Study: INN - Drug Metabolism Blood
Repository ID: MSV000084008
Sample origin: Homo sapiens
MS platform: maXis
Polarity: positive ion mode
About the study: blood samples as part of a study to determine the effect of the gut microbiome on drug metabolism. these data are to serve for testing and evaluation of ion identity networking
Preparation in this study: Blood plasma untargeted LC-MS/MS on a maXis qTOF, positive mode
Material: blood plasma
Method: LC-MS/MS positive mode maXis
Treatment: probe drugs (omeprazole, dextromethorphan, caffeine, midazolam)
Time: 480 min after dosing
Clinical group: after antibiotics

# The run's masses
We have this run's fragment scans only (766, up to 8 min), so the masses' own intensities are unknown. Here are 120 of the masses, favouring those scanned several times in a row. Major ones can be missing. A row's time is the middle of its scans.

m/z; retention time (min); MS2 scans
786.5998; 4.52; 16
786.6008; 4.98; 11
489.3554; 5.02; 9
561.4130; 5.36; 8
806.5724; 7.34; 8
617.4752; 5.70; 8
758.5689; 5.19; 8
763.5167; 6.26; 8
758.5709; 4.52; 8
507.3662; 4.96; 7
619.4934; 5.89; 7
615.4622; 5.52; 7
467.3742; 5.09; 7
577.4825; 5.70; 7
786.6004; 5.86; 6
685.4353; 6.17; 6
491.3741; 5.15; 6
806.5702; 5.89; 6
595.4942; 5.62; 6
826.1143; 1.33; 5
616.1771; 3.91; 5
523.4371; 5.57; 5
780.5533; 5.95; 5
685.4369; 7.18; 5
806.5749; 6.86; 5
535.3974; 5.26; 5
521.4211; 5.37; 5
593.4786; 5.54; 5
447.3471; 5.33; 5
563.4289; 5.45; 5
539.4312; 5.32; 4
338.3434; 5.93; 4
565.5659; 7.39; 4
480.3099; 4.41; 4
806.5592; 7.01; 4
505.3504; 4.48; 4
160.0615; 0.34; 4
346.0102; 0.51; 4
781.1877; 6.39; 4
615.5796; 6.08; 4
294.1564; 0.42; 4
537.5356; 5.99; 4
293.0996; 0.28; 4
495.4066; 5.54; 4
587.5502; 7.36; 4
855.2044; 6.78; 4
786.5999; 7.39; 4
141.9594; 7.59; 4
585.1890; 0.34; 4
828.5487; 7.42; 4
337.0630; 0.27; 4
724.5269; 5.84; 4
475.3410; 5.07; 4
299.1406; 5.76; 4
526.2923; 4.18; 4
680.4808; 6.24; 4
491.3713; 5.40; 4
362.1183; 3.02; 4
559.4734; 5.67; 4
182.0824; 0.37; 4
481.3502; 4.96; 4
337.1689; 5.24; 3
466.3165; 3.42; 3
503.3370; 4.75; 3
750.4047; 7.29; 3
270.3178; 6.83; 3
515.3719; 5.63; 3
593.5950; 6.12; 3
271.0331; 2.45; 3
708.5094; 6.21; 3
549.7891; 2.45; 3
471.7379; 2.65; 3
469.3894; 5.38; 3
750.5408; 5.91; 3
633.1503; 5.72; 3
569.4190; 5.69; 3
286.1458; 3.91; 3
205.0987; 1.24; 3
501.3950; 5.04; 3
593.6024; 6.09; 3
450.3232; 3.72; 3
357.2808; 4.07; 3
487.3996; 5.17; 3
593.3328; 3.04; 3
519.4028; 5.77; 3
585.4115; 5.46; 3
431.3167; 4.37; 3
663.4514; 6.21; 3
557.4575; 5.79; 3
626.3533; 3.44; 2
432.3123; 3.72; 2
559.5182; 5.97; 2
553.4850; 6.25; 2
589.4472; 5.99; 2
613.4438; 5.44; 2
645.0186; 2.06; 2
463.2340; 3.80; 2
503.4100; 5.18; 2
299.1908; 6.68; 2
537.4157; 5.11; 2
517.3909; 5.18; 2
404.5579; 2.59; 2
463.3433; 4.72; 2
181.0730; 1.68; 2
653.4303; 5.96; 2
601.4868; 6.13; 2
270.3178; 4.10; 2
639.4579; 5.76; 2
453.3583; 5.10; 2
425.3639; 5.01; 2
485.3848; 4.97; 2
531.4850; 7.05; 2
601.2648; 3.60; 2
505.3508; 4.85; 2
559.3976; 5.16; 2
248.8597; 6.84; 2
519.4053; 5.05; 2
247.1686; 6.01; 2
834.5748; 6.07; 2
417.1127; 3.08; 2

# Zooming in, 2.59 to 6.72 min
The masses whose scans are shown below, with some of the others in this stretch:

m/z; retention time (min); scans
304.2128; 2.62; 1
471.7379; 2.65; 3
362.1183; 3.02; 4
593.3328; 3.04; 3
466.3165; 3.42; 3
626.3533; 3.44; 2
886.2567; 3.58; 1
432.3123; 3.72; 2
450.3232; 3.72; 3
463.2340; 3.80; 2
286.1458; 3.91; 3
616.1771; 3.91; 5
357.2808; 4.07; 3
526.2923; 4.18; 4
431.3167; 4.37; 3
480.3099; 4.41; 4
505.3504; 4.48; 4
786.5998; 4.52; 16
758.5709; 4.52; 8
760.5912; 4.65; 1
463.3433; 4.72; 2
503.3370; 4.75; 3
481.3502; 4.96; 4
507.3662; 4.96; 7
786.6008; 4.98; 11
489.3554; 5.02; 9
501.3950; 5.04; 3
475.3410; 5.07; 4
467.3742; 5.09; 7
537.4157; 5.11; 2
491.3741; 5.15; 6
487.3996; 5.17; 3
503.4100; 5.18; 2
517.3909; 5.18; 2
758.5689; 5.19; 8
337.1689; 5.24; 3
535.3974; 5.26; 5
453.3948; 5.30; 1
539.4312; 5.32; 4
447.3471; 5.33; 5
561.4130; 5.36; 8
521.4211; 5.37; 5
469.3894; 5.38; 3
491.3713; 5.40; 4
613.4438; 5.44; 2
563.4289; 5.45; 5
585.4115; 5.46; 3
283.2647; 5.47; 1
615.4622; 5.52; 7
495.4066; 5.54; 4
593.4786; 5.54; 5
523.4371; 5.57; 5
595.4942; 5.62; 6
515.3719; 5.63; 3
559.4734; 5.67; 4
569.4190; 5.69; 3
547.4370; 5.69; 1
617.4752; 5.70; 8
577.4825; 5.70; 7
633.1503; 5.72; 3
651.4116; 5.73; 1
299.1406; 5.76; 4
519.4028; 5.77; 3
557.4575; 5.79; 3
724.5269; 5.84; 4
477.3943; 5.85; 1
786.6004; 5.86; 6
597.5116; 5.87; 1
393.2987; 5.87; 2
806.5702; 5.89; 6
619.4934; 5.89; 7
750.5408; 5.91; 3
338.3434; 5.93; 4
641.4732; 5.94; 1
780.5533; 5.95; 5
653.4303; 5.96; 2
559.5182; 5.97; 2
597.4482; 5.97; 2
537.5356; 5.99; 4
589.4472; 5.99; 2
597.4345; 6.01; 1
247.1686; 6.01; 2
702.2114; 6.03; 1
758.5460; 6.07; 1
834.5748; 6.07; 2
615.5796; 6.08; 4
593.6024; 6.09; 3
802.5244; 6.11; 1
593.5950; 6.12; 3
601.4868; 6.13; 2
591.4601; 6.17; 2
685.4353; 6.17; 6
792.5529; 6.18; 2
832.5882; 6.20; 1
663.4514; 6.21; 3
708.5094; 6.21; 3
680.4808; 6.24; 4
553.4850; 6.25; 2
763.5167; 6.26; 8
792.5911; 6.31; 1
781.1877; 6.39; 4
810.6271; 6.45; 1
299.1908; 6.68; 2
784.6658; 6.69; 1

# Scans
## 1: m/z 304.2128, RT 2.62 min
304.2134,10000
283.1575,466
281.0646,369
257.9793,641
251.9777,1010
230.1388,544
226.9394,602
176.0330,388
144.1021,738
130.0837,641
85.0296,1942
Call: CAR 8:0;O, C15H29NO5, [M+H]+; acylcarnitine by its class-specific fragments.
Assigned peaks: 304.2134 C15H30NO5+ precursor | 230.1388 C11H20NO4+ | 144.1021 C7H14NO2+ | 85.0296 C4H5O2+

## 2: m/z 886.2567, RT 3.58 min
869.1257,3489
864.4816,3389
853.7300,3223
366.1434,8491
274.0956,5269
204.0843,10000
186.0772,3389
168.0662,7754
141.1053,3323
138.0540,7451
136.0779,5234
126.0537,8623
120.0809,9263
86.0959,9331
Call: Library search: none. Formula: undetermined. Low-mass fragments fit 86.0959 C5H12N+. Commonly read as 86.0959 (leucine or isoleucine immonium), though other structures fit.

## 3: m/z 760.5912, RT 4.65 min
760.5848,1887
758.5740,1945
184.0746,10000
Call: [M+H]+ of PC 34:1, C42H82NO8P. Confidence 0.92.

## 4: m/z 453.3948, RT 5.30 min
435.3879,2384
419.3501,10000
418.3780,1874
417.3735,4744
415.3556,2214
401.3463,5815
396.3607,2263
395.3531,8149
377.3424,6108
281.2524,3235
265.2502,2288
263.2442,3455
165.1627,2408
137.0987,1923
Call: Ion formula probably C28H53O4+. Confidence 0.61.
Assigned peaks: 435.3879 C28H51O3+ | 419.3501 C27H47O3+ | 417.3735 C28H49O2+ | 401.3463 C27H45O2+ | 395.3531 C25H47O3+ | 377.3424 C25H45O2+ | 265.2502 C18H33O+ | 165.1627 C12H21+

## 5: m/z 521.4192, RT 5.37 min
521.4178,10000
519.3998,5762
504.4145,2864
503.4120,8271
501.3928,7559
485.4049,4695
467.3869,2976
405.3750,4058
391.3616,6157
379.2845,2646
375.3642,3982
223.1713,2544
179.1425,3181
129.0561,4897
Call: Ion formula probably C32H57O5+. Confidence 0.72.
Assigned peaks: 521.4178 C32H57O5+ precursor | 503.4120 C32H55O4+ | 467.3869 C32H51O2+ | 405.3750 C27H49O2+ | 391.3616 C26H47O2+ | 379.2845 C23H39O4+ | 375.3642 C26H47O+ | 223.1713 C14H23O2+ | 179.1425 C12H19O+ | 129.0561 C6H9O3+

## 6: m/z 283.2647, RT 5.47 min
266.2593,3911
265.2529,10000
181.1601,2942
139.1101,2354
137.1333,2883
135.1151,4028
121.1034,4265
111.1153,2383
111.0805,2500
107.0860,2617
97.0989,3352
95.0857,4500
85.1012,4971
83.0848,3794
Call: [M+H]+ of C18H34O2. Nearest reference: FA 18:1; the fit is partial.
Assigned peaks: 265.2529 C18H33O+ | 181.1601 C12H21O+ | 139.1101 C9H15O+ | 137.1333 C10H17+ | 135.1151 C10H15+ | 111.1153 C8H15+ | 111.0805 C7H11O+ | 107.0860 C8H11+ | 95.0857 C7H11+

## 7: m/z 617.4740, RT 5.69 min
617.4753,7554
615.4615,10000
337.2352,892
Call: C36H66NaO6+; most likely C36H66O6 as [M+Na]+. No structure assigned.

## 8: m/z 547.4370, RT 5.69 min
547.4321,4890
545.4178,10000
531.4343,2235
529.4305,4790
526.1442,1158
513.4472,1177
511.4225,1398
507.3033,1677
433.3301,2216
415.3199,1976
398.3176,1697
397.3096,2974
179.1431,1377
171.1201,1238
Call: Ion formula probably C34H59O5+. This scan alone may not settle the call.

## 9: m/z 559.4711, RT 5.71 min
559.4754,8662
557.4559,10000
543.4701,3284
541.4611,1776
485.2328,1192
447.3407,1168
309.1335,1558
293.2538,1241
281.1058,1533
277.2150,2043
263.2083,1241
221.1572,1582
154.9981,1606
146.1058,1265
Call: Ion formula probably C36H63O4+. This scan alone may not settle the call.

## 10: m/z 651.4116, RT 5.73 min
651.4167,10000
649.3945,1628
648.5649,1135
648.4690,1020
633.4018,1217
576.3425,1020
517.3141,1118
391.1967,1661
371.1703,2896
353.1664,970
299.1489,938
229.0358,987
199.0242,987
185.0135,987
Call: Formula C43H52F2N2O ([M+H]+), rings plus double bonds: 18. No structure assigned.
Assigned peaks: 651.4167 C43H53F2N2O+ precursor | 633.4018 C43H51F2N2+ | 576.3425 C40H44F2N+ | 391.1967 C25H25F2N2+

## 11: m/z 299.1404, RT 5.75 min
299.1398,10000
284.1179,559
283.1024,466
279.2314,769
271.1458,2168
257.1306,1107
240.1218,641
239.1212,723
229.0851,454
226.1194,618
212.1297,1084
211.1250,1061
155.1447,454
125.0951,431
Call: The ion is C17H19N2O3+. This scan alone may not settle the call.

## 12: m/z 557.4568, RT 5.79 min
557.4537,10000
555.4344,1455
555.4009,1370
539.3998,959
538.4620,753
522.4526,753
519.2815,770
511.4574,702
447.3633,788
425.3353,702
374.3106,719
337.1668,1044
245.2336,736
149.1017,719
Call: Ion formula probably C36H61O4+. This scan alone may not settle the call.

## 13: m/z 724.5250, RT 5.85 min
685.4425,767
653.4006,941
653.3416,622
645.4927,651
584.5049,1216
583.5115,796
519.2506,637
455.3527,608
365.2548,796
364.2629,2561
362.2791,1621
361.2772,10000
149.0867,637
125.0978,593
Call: C41H75NO7P+; most likely C41H74NO7P as [M+H]+. No structure assigned. Confidence 0.83.
Assigned peaks: 645.4927 C36H70O7P+ | 584.5049 C38H66NO3+ | 583.5115 C39H67O3+ | 125.0978 C8H13O+

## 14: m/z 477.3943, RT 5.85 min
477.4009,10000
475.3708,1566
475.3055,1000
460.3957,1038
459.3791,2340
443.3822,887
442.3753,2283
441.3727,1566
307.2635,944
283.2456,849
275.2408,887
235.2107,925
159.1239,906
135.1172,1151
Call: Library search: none. Formula: undetermined. Losses from the precursor: 2 H2O to 441.3727.

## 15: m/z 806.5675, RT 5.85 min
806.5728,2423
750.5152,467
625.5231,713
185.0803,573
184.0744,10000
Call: Likely the lipid PC 38:6 (C46H80NO8P, [M+H]+). This scan alone may not settle the call. Confidence 0.78.

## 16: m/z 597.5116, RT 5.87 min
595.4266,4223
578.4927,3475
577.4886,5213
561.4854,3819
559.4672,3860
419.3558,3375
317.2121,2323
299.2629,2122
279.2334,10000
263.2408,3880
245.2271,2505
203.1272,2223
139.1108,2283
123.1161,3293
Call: Ion formula probably C36H69O6+. This scan alone may not settle the call.

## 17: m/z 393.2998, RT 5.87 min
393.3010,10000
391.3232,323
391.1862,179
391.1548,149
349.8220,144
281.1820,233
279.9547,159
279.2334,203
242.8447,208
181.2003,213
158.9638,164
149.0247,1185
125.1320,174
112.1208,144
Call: Ion formula probably C24H41O4+. This scan alone may not settle the call.

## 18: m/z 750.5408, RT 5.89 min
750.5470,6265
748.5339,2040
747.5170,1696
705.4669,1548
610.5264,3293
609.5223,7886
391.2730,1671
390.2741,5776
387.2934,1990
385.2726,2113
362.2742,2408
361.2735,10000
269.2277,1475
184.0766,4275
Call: Ion formula probably C43H77NO7P+. Confidence 0.85. Class: Glycerophospholipids.
Assigned peaks: 750.5470 C43H77NO7P+ precursor | 390.2741 C20H41NO4P+ | 361.2735 C23H37O3+ | 269.2277 C20H29+ | 184.0766 C12H10NO+

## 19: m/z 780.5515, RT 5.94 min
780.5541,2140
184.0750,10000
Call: C44H79NO8P+; most likely C44H78NO8P as [M+H]+. No structure assigned. This scan alone may not settle the call. Confidence 0.78.

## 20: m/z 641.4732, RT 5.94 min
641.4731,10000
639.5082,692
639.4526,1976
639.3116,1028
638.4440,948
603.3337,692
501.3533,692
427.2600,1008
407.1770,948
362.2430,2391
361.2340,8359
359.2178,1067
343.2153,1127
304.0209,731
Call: Ion formula probably C40H65O6+. This scan alone may not settle the call. Confidence 0.69.
Assigned peaks: 641.4731 C40H65O6+ precursor | 501.3533 C31H49O5+ | 361.2340 C22H33O4+ | 359.2178 C22H31O4+ | 343.2153 C18H31O6+

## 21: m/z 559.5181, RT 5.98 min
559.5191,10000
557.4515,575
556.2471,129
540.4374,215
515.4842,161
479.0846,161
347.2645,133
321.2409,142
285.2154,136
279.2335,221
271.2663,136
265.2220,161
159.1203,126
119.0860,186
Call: Ion formula probably C34H68N2NaO2+. This ion alone may not settle the call.

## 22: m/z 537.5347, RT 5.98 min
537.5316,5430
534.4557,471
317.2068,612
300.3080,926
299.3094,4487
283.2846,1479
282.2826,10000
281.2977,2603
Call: [M+H]+ of C34H68N2O2; a weak lead is N-[2-(hexadecanoylamino)ethyl]hexadecanamide, CCCCCCCCCCCCCCCC(=O)NCCNC(=O)CCCCCCCCCCCCCCC or something close to it. This scan alone may not settle the call. Confidence 0.63.
Assigned peaks: 537.5316 C34H69N2O2+ precursor | 282.2826 C18H36NO+ | 281.2977 C18H37N2+

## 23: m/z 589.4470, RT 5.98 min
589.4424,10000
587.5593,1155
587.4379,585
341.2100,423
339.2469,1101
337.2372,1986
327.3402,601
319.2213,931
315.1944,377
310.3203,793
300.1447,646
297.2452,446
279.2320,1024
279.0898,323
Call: Ion formula probably C34H62NaO6+. This ion alone may not settle the call. Confidence 0.74.
Assigned peaks: 589.4424 C34H62NaO6+ precursor | 339.2469 C18H36NaO4+ | 319.2213 C18H32NaO3+ | 297.2452 C18H33O3+

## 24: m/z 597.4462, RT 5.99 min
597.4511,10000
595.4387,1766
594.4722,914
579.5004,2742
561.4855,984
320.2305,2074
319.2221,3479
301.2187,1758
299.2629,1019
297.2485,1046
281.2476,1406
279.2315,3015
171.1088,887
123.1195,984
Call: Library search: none. Formula: undetermined.

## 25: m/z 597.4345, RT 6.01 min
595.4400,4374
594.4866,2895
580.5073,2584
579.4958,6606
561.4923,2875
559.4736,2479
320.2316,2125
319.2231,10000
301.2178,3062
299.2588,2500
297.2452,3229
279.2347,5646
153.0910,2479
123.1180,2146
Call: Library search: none. Formula: undetermined. Low-mass fragments fit 123.1180 C9H15+.

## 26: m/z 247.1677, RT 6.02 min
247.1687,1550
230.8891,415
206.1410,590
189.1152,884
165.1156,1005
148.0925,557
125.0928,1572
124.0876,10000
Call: Ion formula probably C12H19N6+. This scan alone may not settle the call. Confidence 0.90.
Assigned peaks: 247.1687 C12H19N6+ precursor | 206.1410 C10H16N5+ | 189.1152 C10H13N4+ | 124.0876 C6H10N3+

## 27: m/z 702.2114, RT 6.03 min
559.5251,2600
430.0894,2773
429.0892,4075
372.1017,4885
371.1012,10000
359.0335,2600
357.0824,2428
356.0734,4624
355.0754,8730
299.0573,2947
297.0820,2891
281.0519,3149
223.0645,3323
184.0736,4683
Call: Likely siloxane background ion. This scan alone may not settle the call. Confidence 0.93.

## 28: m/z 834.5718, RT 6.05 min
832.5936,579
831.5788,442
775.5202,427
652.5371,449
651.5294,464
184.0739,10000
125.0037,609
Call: Ion formula probably C45H82NNaO9P+. This ion alone may not settle the call. Confidence 0.80.

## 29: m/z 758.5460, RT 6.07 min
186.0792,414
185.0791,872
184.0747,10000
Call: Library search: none. Ranked ion formulas (unconfirmed): C45H77NO6P+, score 0.09.

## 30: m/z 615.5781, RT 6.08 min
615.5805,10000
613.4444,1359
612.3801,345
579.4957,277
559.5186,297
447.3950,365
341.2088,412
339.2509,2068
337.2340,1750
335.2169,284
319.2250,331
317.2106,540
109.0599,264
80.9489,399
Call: Ion formula probably C38H76N2NaO2+. This ion alone may not settle the call.

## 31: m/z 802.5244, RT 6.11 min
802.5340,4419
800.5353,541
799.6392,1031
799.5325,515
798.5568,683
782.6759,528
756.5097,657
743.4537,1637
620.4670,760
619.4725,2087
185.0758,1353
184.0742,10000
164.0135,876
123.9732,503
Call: Ion formula probably C42H77NO11P+. Confidence 0.58.
Assigned peaks: 756.5097 C41H75NO9P+ | 743.4537 C39H68O11P+

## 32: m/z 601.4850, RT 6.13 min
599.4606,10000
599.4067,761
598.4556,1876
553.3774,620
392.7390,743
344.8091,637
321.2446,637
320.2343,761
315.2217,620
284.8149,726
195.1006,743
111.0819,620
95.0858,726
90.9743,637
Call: Ion formula probably C38H65O5+. This scan alone may not settle the call.

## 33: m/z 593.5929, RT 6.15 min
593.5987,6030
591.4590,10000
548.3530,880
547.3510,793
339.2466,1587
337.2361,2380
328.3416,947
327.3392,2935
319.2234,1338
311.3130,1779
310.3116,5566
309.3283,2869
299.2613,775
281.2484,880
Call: Ion formula probably C38H77N2O2+. This scan alone may not settle the call.

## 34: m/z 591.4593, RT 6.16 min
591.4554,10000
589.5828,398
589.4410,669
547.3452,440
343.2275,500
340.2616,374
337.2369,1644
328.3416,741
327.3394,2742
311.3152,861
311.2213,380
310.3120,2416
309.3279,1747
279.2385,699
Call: Ion formula probably C36H63O6+. This scan alone may not settle the call.

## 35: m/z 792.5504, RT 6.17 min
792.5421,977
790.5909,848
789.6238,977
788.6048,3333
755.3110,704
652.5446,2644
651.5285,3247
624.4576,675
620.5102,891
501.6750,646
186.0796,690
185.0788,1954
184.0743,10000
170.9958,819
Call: Ion formula probably C45H79NO8P+. Confidence 0.71.

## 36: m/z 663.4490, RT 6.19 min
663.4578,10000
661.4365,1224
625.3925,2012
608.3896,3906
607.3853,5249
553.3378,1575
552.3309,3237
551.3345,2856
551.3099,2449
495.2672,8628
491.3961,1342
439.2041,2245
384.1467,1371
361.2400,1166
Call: C42H64O4P+; most likely C42H63O4P as [M+H]+. No structure assigned. Confidence 0.78.
Possible structures for C42H63O4P [M+H]+ (probability): Tris(2,4-di-tert-butylphenyl)phosphate, CC(C)(C)c1ccc(OP(=O)(Oc2ccc(C(C)(C)C)cc2C(C)(C)C)Oc2ccc(C(C)(C)C)cc2C(C)(C)C)c(C(C)(C)C)c1 (22%) | CC(C)(C)c1cc(OP(=O)(Oc2ccc(C(C)(C)C)cc2C(C)(C)C)Oc2ccc(C(C)(C)C)cc2C(C)(C)C)cc(C(C)(C)C)c1 (4%) | not listed (74%)
Assigned peaks: 663.4578 C42H64O4P+ precursor | 607.3853 C38H56O4P+ | 553.3378 C34H50O4P+ | 551.3345 C34H48O4P+ | 495.2672 C30H40O4P+ | 439.2041 C26H32O4P+

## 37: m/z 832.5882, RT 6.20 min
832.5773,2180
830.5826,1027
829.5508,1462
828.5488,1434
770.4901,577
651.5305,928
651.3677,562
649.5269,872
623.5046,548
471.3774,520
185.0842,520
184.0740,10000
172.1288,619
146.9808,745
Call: C48H83NO8P+; most likely C48H82NO8P as [M+H]+. No structure assigned. Confidence 0.75.

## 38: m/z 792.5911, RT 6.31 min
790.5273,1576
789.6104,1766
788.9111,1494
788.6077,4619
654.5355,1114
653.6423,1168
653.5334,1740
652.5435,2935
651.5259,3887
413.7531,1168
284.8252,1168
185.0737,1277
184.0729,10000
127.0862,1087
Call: ether phosphatidylcholine; PC O-38:6; C46H82NO7P; [M+H]+. Sum composition; the individual chains are not resolved.
Assigned peaks: 184.0729 C5H15NO4P+

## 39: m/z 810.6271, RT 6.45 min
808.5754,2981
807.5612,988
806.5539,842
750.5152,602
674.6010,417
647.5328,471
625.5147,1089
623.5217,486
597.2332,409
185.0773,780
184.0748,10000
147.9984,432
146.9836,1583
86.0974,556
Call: Ion formula probably C45H90NNaO7P+. This ion alone may not settle the call. Confidence 0.51.
Assigned peaks: 625.5147 C34H74O7P+ | 86.0974 C5H12N+

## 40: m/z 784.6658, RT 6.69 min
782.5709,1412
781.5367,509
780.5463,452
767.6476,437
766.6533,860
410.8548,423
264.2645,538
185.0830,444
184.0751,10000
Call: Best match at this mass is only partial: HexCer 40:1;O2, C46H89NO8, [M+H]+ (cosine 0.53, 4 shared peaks). Formula: undetermined.

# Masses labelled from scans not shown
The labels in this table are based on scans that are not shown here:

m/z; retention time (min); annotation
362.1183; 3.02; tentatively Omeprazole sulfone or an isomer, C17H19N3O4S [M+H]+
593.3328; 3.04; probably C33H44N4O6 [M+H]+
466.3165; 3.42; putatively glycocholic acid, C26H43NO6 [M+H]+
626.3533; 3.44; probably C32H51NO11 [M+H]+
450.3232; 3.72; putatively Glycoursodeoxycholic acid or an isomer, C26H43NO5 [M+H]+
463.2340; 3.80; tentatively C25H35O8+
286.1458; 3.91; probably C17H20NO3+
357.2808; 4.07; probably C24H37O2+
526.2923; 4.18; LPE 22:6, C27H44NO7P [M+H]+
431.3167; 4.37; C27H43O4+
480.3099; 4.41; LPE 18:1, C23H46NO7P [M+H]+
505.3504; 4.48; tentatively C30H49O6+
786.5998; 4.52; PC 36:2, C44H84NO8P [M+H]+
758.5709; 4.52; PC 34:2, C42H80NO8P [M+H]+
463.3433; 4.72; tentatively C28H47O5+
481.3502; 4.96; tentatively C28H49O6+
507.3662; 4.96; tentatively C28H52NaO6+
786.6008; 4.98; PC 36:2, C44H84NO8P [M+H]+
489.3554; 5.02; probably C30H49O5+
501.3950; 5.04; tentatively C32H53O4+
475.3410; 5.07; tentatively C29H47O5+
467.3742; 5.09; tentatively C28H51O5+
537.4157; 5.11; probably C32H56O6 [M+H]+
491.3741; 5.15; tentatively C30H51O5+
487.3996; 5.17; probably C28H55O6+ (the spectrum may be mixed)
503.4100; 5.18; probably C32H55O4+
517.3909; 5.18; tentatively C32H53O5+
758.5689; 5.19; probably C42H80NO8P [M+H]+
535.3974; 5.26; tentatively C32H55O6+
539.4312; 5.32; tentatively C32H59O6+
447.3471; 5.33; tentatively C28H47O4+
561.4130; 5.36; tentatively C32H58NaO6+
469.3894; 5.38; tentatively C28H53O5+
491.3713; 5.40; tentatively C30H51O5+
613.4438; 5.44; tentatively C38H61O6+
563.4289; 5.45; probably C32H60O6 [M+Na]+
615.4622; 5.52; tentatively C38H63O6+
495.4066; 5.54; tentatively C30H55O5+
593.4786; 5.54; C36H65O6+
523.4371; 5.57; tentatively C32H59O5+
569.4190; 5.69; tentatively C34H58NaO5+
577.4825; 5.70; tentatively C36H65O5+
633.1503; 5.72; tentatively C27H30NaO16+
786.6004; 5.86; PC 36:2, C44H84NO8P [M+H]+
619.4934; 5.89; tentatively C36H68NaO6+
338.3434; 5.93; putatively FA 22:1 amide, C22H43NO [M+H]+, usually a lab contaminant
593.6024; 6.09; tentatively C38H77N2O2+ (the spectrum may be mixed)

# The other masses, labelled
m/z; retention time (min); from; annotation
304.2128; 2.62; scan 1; CAR 8:0;O, C15H29NO5 [M+H]+
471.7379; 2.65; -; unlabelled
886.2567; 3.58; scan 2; unlabelled
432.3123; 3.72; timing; probably [M+H-H2O]+ of the molecule that gives 450.3232 (putatively Glycoursodeoxycholic acid or an isomer)
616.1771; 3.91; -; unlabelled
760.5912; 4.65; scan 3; PC 34:1, C42H82NO8P [M+H]+
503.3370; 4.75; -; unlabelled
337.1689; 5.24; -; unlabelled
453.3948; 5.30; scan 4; tentatively C28H53O4+
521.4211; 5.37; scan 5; tentatively C32H57O5+
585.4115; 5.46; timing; probably [M+2Na-H]+ of the molecule that gives 563.4289 (C32H60O6)
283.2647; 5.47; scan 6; tentatively FA 18:1 or an isomer, C18H34O2 [M+H]+
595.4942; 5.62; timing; probably [M+H]+ of the molecule that gives 617.4752 (C36H66O6)
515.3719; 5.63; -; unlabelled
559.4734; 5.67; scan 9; tentatively C36H63O4+
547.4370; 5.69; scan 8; tentatively C34H59O5+
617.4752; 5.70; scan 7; probably C36H66O6 [M+Na]+
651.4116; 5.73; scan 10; probably C43H52F2N2O [M+H]+
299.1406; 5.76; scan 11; probably C17H19N2O3+
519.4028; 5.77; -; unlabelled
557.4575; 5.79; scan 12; tentatively C36H61O4+
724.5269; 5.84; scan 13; probably C41H74NO7P [M+H]+
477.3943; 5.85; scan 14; unlabelled
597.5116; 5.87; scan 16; tentatively C36H69O6+
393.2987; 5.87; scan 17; tentatively C24H41O4+
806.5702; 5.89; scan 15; likely PC 38:6, C46H80NO8P [M+H]+
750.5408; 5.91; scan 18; tentatively C43H77NO7P+
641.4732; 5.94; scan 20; tentatively C40H65O6+
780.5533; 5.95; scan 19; probably C44H78NO8P [M+H]+
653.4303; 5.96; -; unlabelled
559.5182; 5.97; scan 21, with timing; probably [M+Na]+ of the molecule that gives 537.5356 (tentatively N-[2-(hexadecanoylamino)ethyl]hexadecanamide or an isomer), usually a lab contaminant
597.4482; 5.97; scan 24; unlabelled
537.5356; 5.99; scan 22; tentatively N-[2-(hexadecanoylamino)ethyl]hexadecanamide or an isomer, C34H68N2O2 [M+H]+, usually a lab contaminant
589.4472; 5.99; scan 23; tentatively C34H62NaO6+
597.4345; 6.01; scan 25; unlabelled
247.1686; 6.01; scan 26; tentatively C12H19N6+
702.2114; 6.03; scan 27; probably a siloxane background ion
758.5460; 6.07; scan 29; unlabelled
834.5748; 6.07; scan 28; tentatively C45H82NNaO9P+
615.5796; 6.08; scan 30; tentatively C38H76N2NaO2+
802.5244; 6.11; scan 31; tentatively C42H77NO11P+
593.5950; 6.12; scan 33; tentatively C38H77N2O2+
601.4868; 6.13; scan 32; tentatively C38H65O5+
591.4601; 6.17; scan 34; tentatively C36H63O6+
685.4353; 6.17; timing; probably [M+Na]+ of the molecule that gives 663.4514 (C42H63O4P)
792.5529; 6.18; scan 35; tentatively C45H79NO8P+
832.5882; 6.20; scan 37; probably C48H82NO8P [M+H]+
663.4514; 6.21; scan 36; probably C42H63O4P [M+H]+
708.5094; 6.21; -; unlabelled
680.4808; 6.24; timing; probably [M+NH4]+ of the molecule that gives 663.4514 (C42H63O4P)
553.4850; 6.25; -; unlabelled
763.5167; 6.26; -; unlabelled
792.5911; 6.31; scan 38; PC O-38:6, C46H82NO7P [M+H]+
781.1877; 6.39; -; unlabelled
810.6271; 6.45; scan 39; tentatively C45H90NNaO7P+
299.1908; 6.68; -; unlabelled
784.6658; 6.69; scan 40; unlabelled

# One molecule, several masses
- At 3.72 min, 2 masses probably come from one molecule, putatively Glycoursodeoxycholic acid or an isomer (C26H43NO5): 450.3232 [M+H]+ and 432.3123 [M+H-H2O]+.
- At 5.45 min, 2 masses probably come from one molecule, C32H60O6: 563.4289 [M+Na]+ and 585.4115 [M+2Na-H]+.
- At 5.70 min, 2 masses probably come from one molecule, C36H66O6: 617.4752 [M+Na]+ and 595.4942 [M+H]+.
- At 5.99 min, 2 masses probably come from one molecule, tentatively N-[2-(hexadecanoylamino)ethyl]hexadecanamide or an isomer (C34H68N2O2), usually a lab contaminant: 537.5356 [M+H]+ and 559.5182 [M+Na]+.
- At 6.21 min, 3 masses probably come from one molecule, C42H63O4P: 663.4514 [M+H]+, 685.4353 [M+Na]+ and 680.4808 [M+NH4]+.